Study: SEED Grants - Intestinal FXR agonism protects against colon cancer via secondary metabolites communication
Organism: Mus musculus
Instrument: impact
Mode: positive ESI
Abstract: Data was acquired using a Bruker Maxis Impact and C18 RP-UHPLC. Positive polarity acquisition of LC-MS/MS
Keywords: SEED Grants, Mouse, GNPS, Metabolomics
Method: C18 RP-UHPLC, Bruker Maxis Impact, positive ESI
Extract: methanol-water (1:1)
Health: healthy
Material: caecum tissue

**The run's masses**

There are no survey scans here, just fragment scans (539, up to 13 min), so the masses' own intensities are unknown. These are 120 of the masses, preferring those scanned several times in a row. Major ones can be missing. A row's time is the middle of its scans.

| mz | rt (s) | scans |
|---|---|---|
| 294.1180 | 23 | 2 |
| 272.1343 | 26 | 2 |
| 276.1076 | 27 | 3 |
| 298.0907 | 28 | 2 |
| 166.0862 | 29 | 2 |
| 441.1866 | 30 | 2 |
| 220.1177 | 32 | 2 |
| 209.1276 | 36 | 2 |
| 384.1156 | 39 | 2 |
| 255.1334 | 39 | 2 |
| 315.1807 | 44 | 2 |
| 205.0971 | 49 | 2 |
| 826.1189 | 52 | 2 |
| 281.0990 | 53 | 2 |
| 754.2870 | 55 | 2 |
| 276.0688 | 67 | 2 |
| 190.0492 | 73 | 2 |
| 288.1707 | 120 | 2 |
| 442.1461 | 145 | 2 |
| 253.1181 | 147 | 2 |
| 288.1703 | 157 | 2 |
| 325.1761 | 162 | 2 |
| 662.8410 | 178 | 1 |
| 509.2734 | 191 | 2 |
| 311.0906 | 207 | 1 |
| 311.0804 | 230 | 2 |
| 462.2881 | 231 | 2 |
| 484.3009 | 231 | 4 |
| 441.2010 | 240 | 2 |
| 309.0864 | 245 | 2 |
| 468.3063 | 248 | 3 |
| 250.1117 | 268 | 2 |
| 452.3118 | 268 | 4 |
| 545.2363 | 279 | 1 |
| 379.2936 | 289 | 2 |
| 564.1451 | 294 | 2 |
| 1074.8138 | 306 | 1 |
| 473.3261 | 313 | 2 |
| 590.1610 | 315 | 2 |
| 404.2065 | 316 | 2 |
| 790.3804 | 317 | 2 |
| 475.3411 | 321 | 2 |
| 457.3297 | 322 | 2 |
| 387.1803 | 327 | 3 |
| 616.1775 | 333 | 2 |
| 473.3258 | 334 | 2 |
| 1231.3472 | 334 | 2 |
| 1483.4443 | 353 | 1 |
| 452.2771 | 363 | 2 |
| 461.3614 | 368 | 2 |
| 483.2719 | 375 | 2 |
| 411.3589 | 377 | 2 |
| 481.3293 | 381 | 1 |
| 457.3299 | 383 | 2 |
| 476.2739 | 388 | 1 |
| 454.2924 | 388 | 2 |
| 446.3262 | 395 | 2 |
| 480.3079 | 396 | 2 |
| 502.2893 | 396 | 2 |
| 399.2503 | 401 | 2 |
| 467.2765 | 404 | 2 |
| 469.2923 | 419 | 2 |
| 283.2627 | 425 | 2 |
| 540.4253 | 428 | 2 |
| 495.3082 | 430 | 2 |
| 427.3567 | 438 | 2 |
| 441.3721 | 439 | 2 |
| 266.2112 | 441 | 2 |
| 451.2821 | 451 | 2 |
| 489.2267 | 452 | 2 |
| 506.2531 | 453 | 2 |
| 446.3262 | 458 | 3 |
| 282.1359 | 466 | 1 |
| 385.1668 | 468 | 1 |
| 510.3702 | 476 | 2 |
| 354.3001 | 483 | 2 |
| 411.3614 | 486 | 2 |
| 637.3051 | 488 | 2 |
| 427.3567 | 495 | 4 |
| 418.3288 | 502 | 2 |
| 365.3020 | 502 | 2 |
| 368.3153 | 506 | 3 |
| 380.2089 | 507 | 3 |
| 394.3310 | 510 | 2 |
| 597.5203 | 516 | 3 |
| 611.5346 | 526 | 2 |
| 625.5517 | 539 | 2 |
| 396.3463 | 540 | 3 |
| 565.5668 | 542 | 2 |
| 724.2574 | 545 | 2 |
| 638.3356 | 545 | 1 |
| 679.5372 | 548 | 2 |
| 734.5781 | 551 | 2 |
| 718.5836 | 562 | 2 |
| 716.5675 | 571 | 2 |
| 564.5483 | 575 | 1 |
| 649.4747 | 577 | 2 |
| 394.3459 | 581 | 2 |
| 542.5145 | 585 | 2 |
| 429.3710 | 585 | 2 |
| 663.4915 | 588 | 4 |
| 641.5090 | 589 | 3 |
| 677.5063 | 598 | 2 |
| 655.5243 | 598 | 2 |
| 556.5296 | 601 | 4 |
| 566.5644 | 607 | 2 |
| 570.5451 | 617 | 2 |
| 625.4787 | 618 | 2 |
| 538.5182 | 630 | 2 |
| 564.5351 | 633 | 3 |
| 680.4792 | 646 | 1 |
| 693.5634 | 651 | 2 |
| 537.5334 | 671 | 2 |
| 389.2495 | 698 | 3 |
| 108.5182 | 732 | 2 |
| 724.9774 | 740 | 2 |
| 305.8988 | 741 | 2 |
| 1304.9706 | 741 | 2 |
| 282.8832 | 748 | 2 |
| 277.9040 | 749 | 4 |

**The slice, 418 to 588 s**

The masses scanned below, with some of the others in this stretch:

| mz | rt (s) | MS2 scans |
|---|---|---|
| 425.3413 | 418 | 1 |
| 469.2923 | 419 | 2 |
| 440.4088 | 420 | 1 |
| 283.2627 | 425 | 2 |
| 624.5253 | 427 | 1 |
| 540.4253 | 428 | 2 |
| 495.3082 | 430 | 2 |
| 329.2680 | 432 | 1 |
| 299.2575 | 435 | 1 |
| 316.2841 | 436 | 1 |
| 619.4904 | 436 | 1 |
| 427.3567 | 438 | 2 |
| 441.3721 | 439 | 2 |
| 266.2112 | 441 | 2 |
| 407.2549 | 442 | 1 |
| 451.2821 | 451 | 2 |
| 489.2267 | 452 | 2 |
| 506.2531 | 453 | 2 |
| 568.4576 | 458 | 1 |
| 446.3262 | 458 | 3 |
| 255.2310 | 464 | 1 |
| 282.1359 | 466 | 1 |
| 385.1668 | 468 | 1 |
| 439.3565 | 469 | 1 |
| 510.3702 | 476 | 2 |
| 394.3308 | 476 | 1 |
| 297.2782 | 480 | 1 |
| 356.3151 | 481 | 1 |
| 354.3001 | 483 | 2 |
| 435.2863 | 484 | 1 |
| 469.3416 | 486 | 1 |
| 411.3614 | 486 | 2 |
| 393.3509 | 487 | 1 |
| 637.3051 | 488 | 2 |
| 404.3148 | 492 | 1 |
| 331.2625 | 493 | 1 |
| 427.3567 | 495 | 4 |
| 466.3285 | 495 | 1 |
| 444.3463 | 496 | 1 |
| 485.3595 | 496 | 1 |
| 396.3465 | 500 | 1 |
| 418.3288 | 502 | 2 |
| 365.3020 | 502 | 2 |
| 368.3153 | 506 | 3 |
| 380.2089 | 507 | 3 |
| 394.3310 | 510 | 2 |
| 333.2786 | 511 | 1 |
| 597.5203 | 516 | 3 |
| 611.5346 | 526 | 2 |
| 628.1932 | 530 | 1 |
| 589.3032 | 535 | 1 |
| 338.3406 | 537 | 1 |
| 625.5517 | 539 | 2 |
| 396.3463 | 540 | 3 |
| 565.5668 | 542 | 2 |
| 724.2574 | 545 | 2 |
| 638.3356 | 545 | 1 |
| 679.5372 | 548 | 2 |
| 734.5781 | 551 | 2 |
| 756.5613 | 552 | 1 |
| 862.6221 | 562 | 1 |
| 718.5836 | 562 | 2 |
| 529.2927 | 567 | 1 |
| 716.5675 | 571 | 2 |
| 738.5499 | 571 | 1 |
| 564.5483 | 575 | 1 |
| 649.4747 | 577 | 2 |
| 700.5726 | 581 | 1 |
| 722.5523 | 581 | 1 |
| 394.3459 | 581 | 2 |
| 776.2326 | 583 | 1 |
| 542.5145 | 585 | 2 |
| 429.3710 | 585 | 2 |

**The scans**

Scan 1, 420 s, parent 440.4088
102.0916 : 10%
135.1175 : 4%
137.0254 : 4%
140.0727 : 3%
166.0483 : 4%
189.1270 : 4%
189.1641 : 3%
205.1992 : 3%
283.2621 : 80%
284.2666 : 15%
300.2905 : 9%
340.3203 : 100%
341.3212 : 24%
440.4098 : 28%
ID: C27H54NO3+; most likely C27H53NO3 as [M+H]+. No structure assigned. Estimated probability 0.93. Class: Fatty Acyls.
Peaks: 440.4098 C27H54NO3+ (precursor); 340.3203 C21H42NO2+; 300.2905 C18H38NO2+; 283.2621 C18H35O2+; 102.0916 C5H12NO+
Candidates for C27H53NO3 [M+H]+, with the chance of each: CCCCCCCCCCCCCCCC(=O)OCCN1C(C)(C)CC(O)CC1(C)C (in silico) (21%); none of these (79%)

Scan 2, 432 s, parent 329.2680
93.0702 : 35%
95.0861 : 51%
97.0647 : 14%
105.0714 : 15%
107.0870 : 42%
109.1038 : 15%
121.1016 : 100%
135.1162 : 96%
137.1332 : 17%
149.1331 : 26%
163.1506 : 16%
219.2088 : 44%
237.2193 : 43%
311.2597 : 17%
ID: C19H37O4+; most likely C19H36O4 as [M+H]+. No structure assigned. Estimated probability 0.95. Class: Glycerolipids.
Peaks: 149.1331 C11H17+; 137.1332 C10H17+; 135.1162 C10H15+; 121.1016 C9H13+; 97.0647 C6H9O+; 95.0861 C7H11+; 93.0702 C7H9+

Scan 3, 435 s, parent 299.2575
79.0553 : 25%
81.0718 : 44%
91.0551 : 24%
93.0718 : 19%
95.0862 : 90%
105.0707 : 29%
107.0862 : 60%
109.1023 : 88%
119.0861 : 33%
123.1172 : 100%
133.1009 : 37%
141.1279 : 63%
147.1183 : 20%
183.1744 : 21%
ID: [M+H]+ of C18H34O3; best candidate, uncertain: 10-Oxooctadecanoic acid, CCCCCCCCC(=O)CCCCCCCCC(=O)O. Estimated probability 0.63. Class: Fatty Acyls.
Peaks: 183.1744 C12H23O+; 141.1279 C9H17O+; 133.1009 C10H13+; 123.1172 C9H15+; 119.0861 C9H11+; 107.0862 C8H11+; 105.0707 C8H9+; 95.0862 C7H11+; 91.0551 C7H7+
Candidates for C18H34O3 [M+H]+, with the chance of each: 10-Oxooctadecanoic acid, CCCCCCCCC(=O)CCCCCCCCC(=O)O (63%); none of these (37%)

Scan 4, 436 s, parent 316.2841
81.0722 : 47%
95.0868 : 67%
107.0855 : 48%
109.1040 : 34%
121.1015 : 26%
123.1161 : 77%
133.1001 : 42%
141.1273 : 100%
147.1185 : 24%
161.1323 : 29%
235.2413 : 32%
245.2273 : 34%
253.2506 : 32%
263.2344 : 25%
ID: Appears at about the same time as scan 3, and the two masses fit one molecule, C18H34O3, as [M+H]+ there and [M+NH4]+ here. That would make the ion C18H38NO3+.
Peaks: 245.2273 C18H29+; 235.2413 C17H31+; 161.1323 C12H17+; 141.1273 C9H17O+; 123.1161 C9H15+; 121.1015 C9H13+; 107.0855 C8H11+

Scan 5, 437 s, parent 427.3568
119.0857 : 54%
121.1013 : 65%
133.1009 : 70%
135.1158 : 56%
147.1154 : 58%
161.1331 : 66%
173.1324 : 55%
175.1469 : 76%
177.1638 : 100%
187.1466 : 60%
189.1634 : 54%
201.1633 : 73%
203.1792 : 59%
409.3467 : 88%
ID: The ion is C29H47O2+. Estimated probability 0.98.
Peaks: 409.3467 C29H45O+ loss of H2O; 203.1792 C15H23+; 201.1633 C15H21+; 189.1634 C14H21+; 177.1638 C13H21+; 173.1324 C13H17+; 161.1331 C12H17+; 135.1158 C10H15+; 133.1009 C10H13+; 121.1013 C9H13+; 119.0857 C9H11+

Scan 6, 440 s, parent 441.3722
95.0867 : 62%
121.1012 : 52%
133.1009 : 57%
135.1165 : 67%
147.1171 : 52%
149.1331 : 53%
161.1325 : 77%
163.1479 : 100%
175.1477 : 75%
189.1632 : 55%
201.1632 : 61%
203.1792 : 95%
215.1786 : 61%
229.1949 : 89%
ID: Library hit: Soyaspongenol C; C30H48O2; [M+H]+; C(O)C1(C)C(O)CCC2(C)C1CCC1(C)C2CC=C2C3CC(C)(C)C=CC3(C)CCC21C. Regioisomers cannot be ruled out by MS2. Compound class: Prenol lipids.
Peaks: 229.1949 C17H25+; 215.1786 C16H23+; 203.1792 C15H23+; 201.1632 C15H21+; 189.1632 C14H21+; 175.1477 C13H19+; 163.1479 C12H19+; 161.1325 C12H17+; 149.1331 C11H17+; 147.1171 C11H15+; 135.1165 C10H15+; 133.1009 C10H13+; 121.1012 C9H13+

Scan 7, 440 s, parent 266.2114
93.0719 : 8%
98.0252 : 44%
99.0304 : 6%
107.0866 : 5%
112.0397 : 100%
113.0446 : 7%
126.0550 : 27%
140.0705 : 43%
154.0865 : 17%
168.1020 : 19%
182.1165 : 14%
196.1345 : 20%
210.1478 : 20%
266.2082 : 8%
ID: The ion is C16H28NO2+. Estimated probability 0.98.
Peaks: 266.2082 C16H28NO2+ (precursor); 182.1165 C10H16NO2+ loss of C6H12; 168.1020 C9H14NO2+ loss of C7H14; 154.0865 C8H12NO2+; 140.0705 C7H10NO2+; 126.0550 C6H8NO2+; 112.0397 C5H6NO2+

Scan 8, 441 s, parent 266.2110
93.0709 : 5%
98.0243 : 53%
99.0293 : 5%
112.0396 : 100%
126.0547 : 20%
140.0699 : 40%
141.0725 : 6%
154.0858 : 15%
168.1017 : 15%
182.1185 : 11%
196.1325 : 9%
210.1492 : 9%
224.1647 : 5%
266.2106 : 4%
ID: The ion is C16H28NO2+. Estimated probability 0.98.
Peaks: 266.2106 C16H28NO2+ (precursor); 224.1647 C13H22NO2+ loss of C3H6; 210.1492 C12H20NO2+ loss of C4H8; 196.1325 C11H18NO2+ loss of C5H10; 168.1017 C9H14NO2+ loss of C7H14; 154.0858 C8H12NO2+; 140.0699 C7H10NO2+; 126.0547 C6H8NO2+; 112.0396 C5H6NO2+; 98.0243 C4H4NO2+

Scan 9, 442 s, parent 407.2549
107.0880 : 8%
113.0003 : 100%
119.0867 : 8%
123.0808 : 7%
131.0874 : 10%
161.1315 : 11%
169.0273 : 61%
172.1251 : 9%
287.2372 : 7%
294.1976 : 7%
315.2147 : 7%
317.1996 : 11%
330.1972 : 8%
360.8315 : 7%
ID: Tentative composition C25H36NaO3+. This ion alone may not settle the call. Estimated probability 0.85.
Peaks: 287.2372 C20H31O+; 161.1315 C12H17+; 123.0808 C8H11O+

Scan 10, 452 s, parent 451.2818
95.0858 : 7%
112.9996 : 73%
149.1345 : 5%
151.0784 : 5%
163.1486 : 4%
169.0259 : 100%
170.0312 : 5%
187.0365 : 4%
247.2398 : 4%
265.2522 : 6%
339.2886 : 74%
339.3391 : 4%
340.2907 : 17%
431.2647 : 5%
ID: Tentatively CCCCCCCCC=CCCCCCCCC(=O)OCC(O)COP(=O)(O)OC or a related isomer (C22H43O7P, [M+H]+). Estimated probability 0.63. Class: Glycerophospholipids.
Peaks: 339.2886 C21H39O3+; 265.2522 C18H33O+; 169.0259 C4H10O5P+; 163.1486 C12H19+; 112.9996 CH6O4P+; 95.0858 C7H11+

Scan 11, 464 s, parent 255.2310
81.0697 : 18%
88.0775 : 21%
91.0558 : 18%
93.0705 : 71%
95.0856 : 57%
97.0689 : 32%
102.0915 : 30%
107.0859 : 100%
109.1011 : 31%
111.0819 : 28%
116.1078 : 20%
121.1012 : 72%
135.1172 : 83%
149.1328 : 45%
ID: The ion is C16H31O2+. Estimated probability 1.00.
Peaks: 135.1172 C10H15+; 121.1012 C9H13+; 109.1011 C8H13+; 107.0859 C8H11+; 95.0856 C7H11+; 93.0705 C7H9+; 81.0697 C6H9+

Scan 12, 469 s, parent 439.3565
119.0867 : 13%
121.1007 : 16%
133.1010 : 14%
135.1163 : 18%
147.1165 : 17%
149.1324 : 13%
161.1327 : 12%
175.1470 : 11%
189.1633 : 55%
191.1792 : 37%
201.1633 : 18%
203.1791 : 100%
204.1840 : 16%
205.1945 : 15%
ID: The ion is C30H47O2+. Estimated probability 1.00. Class: Prenol lipids.
Peaks: 205.1945 C15H25+; 203.1791 C15H23+; 201.1633 C15H21+; 191.1792 C14H23+; 189.1633 C14H21+; 161.1327 C12H17+; 149.1324 C11H17+; 147.1165 C11H15+; 135.1163 C10H15+; 133.1010 C10H13+; 121.1007 C9H13+

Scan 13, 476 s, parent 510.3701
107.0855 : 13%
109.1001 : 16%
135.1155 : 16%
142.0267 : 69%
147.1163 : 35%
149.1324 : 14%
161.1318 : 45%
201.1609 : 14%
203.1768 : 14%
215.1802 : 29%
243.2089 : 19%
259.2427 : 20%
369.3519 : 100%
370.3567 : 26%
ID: C29H52NO4P, [M+H]+: CC(C)CCCC(C)C1CCC2C3CC=C4CC(OP(=O)(O)OCCN)CCC4(C)C3CCC12C or an isomer (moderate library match).
Peaks: 369.3519 C27H45+; 259.2427 C19H31+; 215.1802 C16H23+; 161.1318 C12H17+; 149.1324 C11H17+; 147.1163 C11H15+; 142.0267 C2H9NO4P+; 107.0855 C8H11+

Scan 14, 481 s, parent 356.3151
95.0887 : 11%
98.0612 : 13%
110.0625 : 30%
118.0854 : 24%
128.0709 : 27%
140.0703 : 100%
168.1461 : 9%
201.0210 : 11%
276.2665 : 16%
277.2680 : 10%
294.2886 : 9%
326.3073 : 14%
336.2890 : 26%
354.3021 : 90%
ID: The ion is C21H42NO3+.

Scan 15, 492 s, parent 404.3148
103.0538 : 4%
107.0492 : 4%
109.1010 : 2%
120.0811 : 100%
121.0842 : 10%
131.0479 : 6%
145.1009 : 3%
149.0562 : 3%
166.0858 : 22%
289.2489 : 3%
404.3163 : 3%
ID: [M+H]+, C25H41NO3, CCCCCCCCCCCCCCCC(=O)NC(Cc1ccccc1)C(=O)O, Phe-C16:0 [level 2] Could also be FA 16:0 amide of phenylalanine.
Peaks: 404.3163 C25H42NO3+ (precursor); 166.0858 C9H12NO2+; 120.0811 C8H10N+; 109.1010 C8H13+; 107.0492 C7H7O+; 103.0538 C8H7+

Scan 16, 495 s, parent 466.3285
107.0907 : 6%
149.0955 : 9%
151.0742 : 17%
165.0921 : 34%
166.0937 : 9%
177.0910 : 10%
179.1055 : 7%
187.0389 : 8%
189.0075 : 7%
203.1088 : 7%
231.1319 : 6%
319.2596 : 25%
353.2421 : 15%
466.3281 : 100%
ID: The ion is C28H45NNaO3+. This ion alone may not settle the call.

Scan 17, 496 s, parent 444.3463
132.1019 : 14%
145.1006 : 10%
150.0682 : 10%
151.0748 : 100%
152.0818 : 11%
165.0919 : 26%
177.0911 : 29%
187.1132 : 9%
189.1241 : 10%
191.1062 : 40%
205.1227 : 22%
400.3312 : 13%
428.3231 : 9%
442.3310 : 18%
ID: The ion is C28H46NO3+. Estimated probability 0.92. Class: Prenol lipids.
Peaks: 205.1227 C13H17O2+; 191.1062 C12H15O2+; 177.0911 C11H13O2+; 151.0748 C9H11O2+; 145.1006 C11H13+

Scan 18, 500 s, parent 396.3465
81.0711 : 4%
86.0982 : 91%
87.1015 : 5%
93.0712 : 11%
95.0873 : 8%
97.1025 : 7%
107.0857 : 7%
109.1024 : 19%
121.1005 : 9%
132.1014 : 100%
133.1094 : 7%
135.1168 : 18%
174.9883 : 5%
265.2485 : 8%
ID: [M+H]+ of FA 18:1 amide of leucine, C24H45NO3; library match, given at the level the spectrum supports. Class: N-acyl amide.
Peaks: 135.1168 C10H15+; 132.1014 C6H14NO2+; 121.1005 C9H13+; 107.0857 C8H11+

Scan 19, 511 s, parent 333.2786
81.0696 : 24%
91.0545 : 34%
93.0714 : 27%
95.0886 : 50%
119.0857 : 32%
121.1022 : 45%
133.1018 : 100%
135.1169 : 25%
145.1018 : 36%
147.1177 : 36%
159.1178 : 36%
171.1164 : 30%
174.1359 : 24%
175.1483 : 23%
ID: The ion is C22H37O2+. Estimated probability 0.99.
Peaks: 175.1483 C13H19+; 171.1164 C13H15+; 159.1178 C12H15+; 147.1177 C11H15+; 145.1018 C11H13+; 135.1169 C10H15+; 133.1018 C10H13+; 119.0857 C9H11+; 91.0545 C7H7+; 81.0696 C6H9+
Candidates for C22H36O2 [M+H]+, with the chance of each: Ganaxolone, CC(=O)C1CCC2C3CCC4CC(C)(O)CCC4(C)C3CCC12C (22%); none of these (78%)

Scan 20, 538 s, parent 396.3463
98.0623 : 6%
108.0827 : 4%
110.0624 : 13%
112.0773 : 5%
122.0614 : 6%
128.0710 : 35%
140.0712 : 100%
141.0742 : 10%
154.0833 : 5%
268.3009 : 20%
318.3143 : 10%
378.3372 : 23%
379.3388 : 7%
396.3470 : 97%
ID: The ion is C24H46NO3+. Estimated probability 0.99.
Peaks: 396.3470 C24H46NO3+ (precursor); 378.3372 C24H44NO2+ loss of H2O; 318.3143 C22H40N+ loss of C2H6O3; 268.3009 C18H38N+; 140.0712 C7H10NO2+; 128.0710 C6H10NO2+

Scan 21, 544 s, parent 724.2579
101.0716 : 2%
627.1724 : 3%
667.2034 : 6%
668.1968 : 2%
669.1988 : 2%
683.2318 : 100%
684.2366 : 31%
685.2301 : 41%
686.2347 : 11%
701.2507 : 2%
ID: The ion is best explained as C33H37F2N9O6P+.
Peaks: 683.2318 C31H34F2N8O6P+ loss of C2H3N

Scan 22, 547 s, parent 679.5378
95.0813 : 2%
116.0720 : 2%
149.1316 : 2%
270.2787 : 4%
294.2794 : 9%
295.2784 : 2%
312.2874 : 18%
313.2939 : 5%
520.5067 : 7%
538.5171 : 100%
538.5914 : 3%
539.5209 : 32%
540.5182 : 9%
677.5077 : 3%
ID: C36H76N2O7P+; most likely C36H75N2O7P as [M+H]+. No structure assigned. Estimated probability 0.96. Class: Organic phosphoric acids and derivatives.
Peaks: 538.5171 C34H68NO3+; 520.5067 C34H66NO2+; 294.2794 C19H36NO+; 270.2787 C17H36NO+

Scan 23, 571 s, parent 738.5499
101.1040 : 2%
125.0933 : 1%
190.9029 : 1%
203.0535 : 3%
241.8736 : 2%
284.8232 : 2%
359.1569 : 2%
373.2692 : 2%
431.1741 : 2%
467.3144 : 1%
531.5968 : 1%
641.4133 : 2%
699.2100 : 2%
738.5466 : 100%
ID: Tentative composition C40H77NNaO9+. This ion alone may not settle the call.

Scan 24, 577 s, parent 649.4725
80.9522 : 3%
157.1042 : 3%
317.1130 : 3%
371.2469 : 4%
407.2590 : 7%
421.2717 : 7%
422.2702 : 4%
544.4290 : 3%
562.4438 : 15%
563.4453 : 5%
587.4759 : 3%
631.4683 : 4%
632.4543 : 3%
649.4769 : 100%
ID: Tentative composition C35H66N2NaO7+. This scan alone may not settle the call.

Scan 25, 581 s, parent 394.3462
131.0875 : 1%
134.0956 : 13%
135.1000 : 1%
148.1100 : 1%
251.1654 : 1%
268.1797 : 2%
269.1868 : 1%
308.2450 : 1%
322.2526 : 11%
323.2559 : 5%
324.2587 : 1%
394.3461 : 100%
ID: [M+H]+ of C28H43N, probably DODPA, CC(C)(C)CC(C)(C)c1ccc(Nc2ccc(C(C)(C)CC(C)(C)C)cc2)cc1. Estimated probability 0.72. Class: Benzene and substituted derivatives. This scan alone may not settle the call.
Peaks: 394.3461 C28H44N+ (precursor); 322.2526 C23H32N+ loss of C5H12; 134.0956 C9H12N+
Candidates for C28H43N [M+H]+, with the chance of each: DODPA, CC(C)(C)CC(C)(C)c1ccc(Nc2ccc(C(C)(C)CC(C)(C)C)cc2)cc1 (72%); CCC(C)CC(C)(C)c1ccc(Nc2ccc(C(C)(C)CC(C)(C)C)cc2)cc1 (5%); none of these (23%)

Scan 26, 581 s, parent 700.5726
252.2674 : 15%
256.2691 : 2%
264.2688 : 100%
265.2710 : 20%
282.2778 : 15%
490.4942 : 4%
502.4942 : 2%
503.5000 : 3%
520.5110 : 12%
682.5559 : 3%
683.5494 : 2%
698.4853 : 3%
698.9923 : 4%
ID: [M+H]+ of HexCer 18:1;O2/16:0, C40H77NO8 (rule-based lipid annotation). Double-bond positions are not determined.
Peaks: 282.2778 C18H36NO+; 264.2688 C18H34N+; 252.2674 C17H34N+

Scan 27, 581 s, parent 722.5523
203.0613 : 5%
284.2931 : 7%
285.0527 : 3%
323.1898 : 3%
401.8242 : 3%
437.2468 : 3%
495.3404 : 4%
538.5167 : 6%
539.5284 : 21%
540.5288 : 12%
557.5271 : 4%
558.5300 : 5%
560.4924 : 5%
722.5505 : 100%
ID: Comes out with scan 26, and the two masses fit one molecule, C40H77NO8, as [M+H]+ there and [M+Na]+ here. That would make the ion C40H77NNaO8+.

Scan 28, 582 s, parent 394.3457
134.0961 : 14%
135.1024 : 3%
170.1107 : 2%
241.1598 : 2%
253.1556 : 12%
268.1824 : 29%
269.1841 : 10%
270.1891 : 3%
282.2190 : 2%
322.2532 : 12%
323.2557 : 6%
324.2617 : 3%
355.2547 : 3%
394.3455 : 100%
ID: The ion is C28H44N+. This scan alone may not settle the call.

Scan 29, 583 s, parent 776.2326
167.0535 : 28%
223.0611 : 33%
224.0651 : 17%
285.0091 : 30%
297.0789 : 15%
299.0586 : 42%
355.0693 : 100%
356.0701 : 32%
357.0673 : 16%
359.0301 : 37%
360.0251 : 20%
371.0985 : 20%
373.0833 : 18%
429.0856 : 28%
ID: Likely siloxane background ion. Estimated probability 0.95.

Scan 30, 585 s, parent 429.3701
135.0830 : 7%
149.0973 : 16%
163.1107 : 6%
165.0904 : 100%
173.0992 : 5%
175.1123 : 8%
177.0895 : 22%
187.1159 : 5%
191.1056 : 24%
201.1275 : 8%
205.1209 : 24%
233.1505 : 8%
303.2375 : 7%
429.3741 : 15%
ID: The ion is C29H49O2+. This scan alone may not settle the call. Estimated probability 0.94.
Peaks: 429.3741 C29H49O2+ (precursor); 201.1275 C14H17O+; 191.1056 C12H15O2+; 175.1123 C12H15O+; 165.0904 C10H13O2+; 163.1107 C11H15O+

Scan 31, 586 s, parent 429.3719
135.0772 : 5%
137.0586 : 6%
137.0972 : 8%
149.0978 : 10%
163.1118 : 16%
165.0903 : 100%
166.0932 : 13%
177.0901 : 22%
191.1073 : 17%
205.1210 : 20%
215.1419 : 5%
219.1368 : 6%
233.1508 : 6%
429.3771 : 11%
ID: The ion is C29H49O2+. This scan alone may not settle the call. Estimated probability 0.96.
Peaks: 429.3771 C29H49O2+ (precursor); 191.1073 C12H15O2+; 177.0901 C11H13O2+; 165.0903 C10H13O2+; 163.1118 C11H15O+

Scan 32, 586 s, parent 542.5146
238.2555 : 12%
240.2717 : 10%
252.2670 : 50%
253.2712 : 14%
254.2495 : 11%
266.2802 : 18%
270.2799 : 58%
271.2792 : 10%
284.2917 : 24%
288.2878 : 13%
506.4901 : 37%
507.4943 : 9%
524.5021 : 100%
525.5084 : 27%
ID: The ion is C33H68NO4+. This scan alone may not settle the call.

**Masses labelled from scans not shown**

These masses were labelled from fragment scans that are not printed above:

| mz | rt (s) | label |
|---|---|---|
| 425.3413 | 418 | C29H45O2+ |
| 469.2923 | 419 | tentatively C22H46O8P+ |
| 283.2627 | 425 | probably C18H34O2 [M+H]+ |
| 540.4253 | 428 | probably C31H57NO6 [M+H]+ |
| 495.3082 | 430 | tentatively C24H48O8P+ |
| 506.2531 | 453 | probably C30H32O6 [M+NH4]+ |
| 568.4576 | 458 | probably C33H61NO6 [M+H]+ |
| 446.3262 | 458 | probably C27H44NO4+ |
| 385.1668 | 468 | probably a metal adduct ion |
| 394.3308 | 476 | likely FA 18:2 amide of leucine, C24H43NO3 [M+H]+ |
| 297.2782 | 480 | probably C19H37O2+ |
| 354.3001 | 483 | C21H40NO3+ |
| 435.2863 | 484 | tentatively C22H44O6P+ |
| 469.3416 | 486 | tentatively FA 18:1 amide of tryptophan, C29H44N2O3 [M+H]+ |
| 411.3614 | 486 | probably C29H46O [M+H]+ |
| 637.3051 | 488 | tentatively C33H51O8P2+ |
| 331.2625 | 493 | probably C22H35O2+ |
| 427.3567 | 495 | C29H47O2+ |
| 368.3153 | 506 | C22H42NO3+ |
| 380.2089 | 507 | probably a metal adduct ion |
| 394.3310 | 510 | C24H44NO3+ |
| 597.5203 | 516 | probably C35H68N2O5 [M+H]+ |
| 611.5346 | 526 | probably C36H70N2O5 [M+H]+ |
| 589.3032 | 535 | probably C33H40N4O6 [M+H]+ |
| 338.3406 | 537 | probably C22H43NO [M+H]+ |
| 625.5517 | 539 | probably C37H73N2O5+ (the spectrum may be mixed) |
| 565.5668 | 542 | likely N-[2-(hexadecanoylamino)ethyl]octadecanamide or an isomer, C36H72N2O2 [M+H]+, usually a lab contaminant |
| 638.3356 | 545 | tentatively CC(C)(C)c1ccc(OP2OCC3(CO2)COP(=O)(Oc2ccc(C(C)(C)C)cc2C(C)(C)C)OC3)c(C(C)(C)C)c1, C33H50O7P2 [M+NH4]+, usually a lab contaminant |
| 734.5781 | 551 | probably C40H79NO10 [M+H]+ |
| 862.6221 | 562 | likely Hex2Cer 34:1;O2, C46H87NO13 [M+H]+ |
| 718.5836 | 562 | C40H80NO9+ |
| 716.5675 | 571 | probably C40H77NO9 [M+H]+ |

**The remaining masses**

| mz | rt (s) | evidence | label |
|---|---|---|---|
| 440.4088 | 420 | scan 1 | probably C27H53NO3 [M+H]+ |
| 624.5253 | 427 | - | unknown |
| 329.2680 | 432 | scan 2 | probably C19H36O4 [M+H]+ |
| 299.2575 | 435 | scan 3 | tentatively 10-Oxooctadecanoic acid, C18H34O3 [M+H]+ |
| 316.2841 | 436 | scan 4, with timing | probably [M+NH4]+ of the molecule that gives 299.2575 (tentatively 10-Oxooctadecanoic acid) |
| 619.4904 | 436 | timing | probably [2M+Na]+ of the molecule that gives 299.2575 (tentatively 10-Oxooctadecanoic acid) |
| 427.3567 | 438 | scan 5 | C29H47O2+ |
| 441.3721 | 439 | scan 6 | putatively Soyaspongenol C, C30H48O2 [M+H]+ |
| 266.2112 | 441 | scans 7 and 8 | C16H28NO2+ |
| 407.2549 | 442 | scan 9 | tentatively C25H36NaO3+ |
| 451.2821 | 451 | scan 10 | tentatively CCCCCCCCC=CCCCCCCCC(=O)OCC(O)COP(=O)(O)OC or an isomer, C22H43O7P [M+H]+ |
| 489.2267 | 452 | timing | probably [M+H]+ of the molecule that gives 506.2531 (C30H32O6) |
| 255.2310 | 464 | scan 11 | C16H31O2+ |
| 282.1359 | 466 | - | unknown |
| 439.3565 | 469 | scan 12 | C30H47O2+ |
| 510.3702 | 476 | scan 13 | tentatively CC(C)CCCC(C)C1CCC2C3CC=C4CC(OP(=O)(O)OCCN)CCC4(C)C3CCC12C or an isomer, C29H52NO4P [M+H]+ |
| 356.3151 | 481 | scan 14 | probably C21H42NO3+ |
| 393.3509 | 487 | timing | probably [M+H-H2O]+ of the molecule that gives 411.3614 (C29H46O) |
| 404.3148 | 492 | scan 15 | putatively Phe-C16:0 or an isomer, C25H41NO3 [M+H]+ |
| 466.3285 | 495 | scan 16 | probably C28H45NNaO3+ |
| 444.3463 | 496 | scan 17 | C28H46NO3+ |
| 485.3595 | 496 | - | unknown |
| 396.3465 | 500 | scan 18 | putatively FA 18:1 amide of leucine, C24H45NO3 [M+H]+ |
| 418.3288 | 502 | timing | probably [M+Na]+ of the molecule that gives 396.3465 (putatively FA 18:1 amide of leucine) |
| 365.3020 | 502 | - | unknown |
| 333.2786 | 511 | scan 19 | C22H37O2+ |
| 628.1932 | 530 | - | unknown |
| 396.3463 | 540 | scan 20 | C24H46NO3+ |
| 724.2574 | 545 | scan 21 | C33H37F2N9O6P+ |
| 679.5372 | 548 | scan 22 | probably C36H75N2O7P [M+H]+ |
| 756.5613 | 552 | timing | probably [M+Na]+ of the molecule that gives 734.5781 (C40H79NO10) |
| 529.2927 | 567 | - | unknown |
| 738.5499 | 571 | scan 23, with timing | probably [M+Na]+ of the molecule that gives 716.5675 (C40H77NO9) |
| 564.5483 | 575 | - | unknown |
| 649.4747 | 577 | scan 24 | tentatively C35H66N2NaO7+ |
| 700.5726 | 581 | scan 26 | HexCer 18:1;O2/16:0, C40H77NO8 [M+H]+ |
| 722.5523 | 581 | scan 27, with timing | probably [M+Na]+ of the molecule that gives 700.5726 (HexCer 18:1;O2/16:0) |
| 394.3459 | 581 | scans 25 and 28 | likely DODPA, C28H43N [M+H]+, usually a lab contaminant |
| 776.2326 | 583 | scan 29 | probably a siloxane background ion |
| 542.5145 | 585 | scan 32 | probably C33H68NO4+ |
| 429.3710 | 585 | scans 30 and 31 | probably C29H49O2+ |

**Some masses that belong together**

- At 435 s, 3 masses probably come from one molecule, tentatively 10-Oxooctadecanoic acid (C18H34O3): 299.2575 [M+H]+, 316.2841 [M+NH4]+ and 619.4904 [2M+Na]+.
- At 453 s, 2 masses probably come from one molecule, C30H32O6: 506.2531 [M+NH4]+ and 489.2267 [M+H]+.
- At 486 s, 2 masses probably come from one molecule, C29H46O: 411.3614 [M+H]+ and 393.3509 [M+H-H2O]+.
- At 500 s, 2 masses probably come from one molecule, putatively FA 18:1 amide of leucine (C24H45NO3): 396.3465 [M+H]+ and 418.3288 [M+Na]+.
- At 551 s, 2 masses probably come from one molecule, C40H79NO10: 734.5781 [M+H]+ and 756.5613 [M+Na]+.
- At 571 s, 2 masses probably come from one molecule, C40H77NO9: 716.5675 [M+H]+ and 738.5499 [M+Na]+.
- At 581 s, 2 masses probably come from one molecule, HexCer 18:1;O2/16:0 (C40H77NO8): 700.5726 [M+H]+ and 722.5523 [M+Na]+.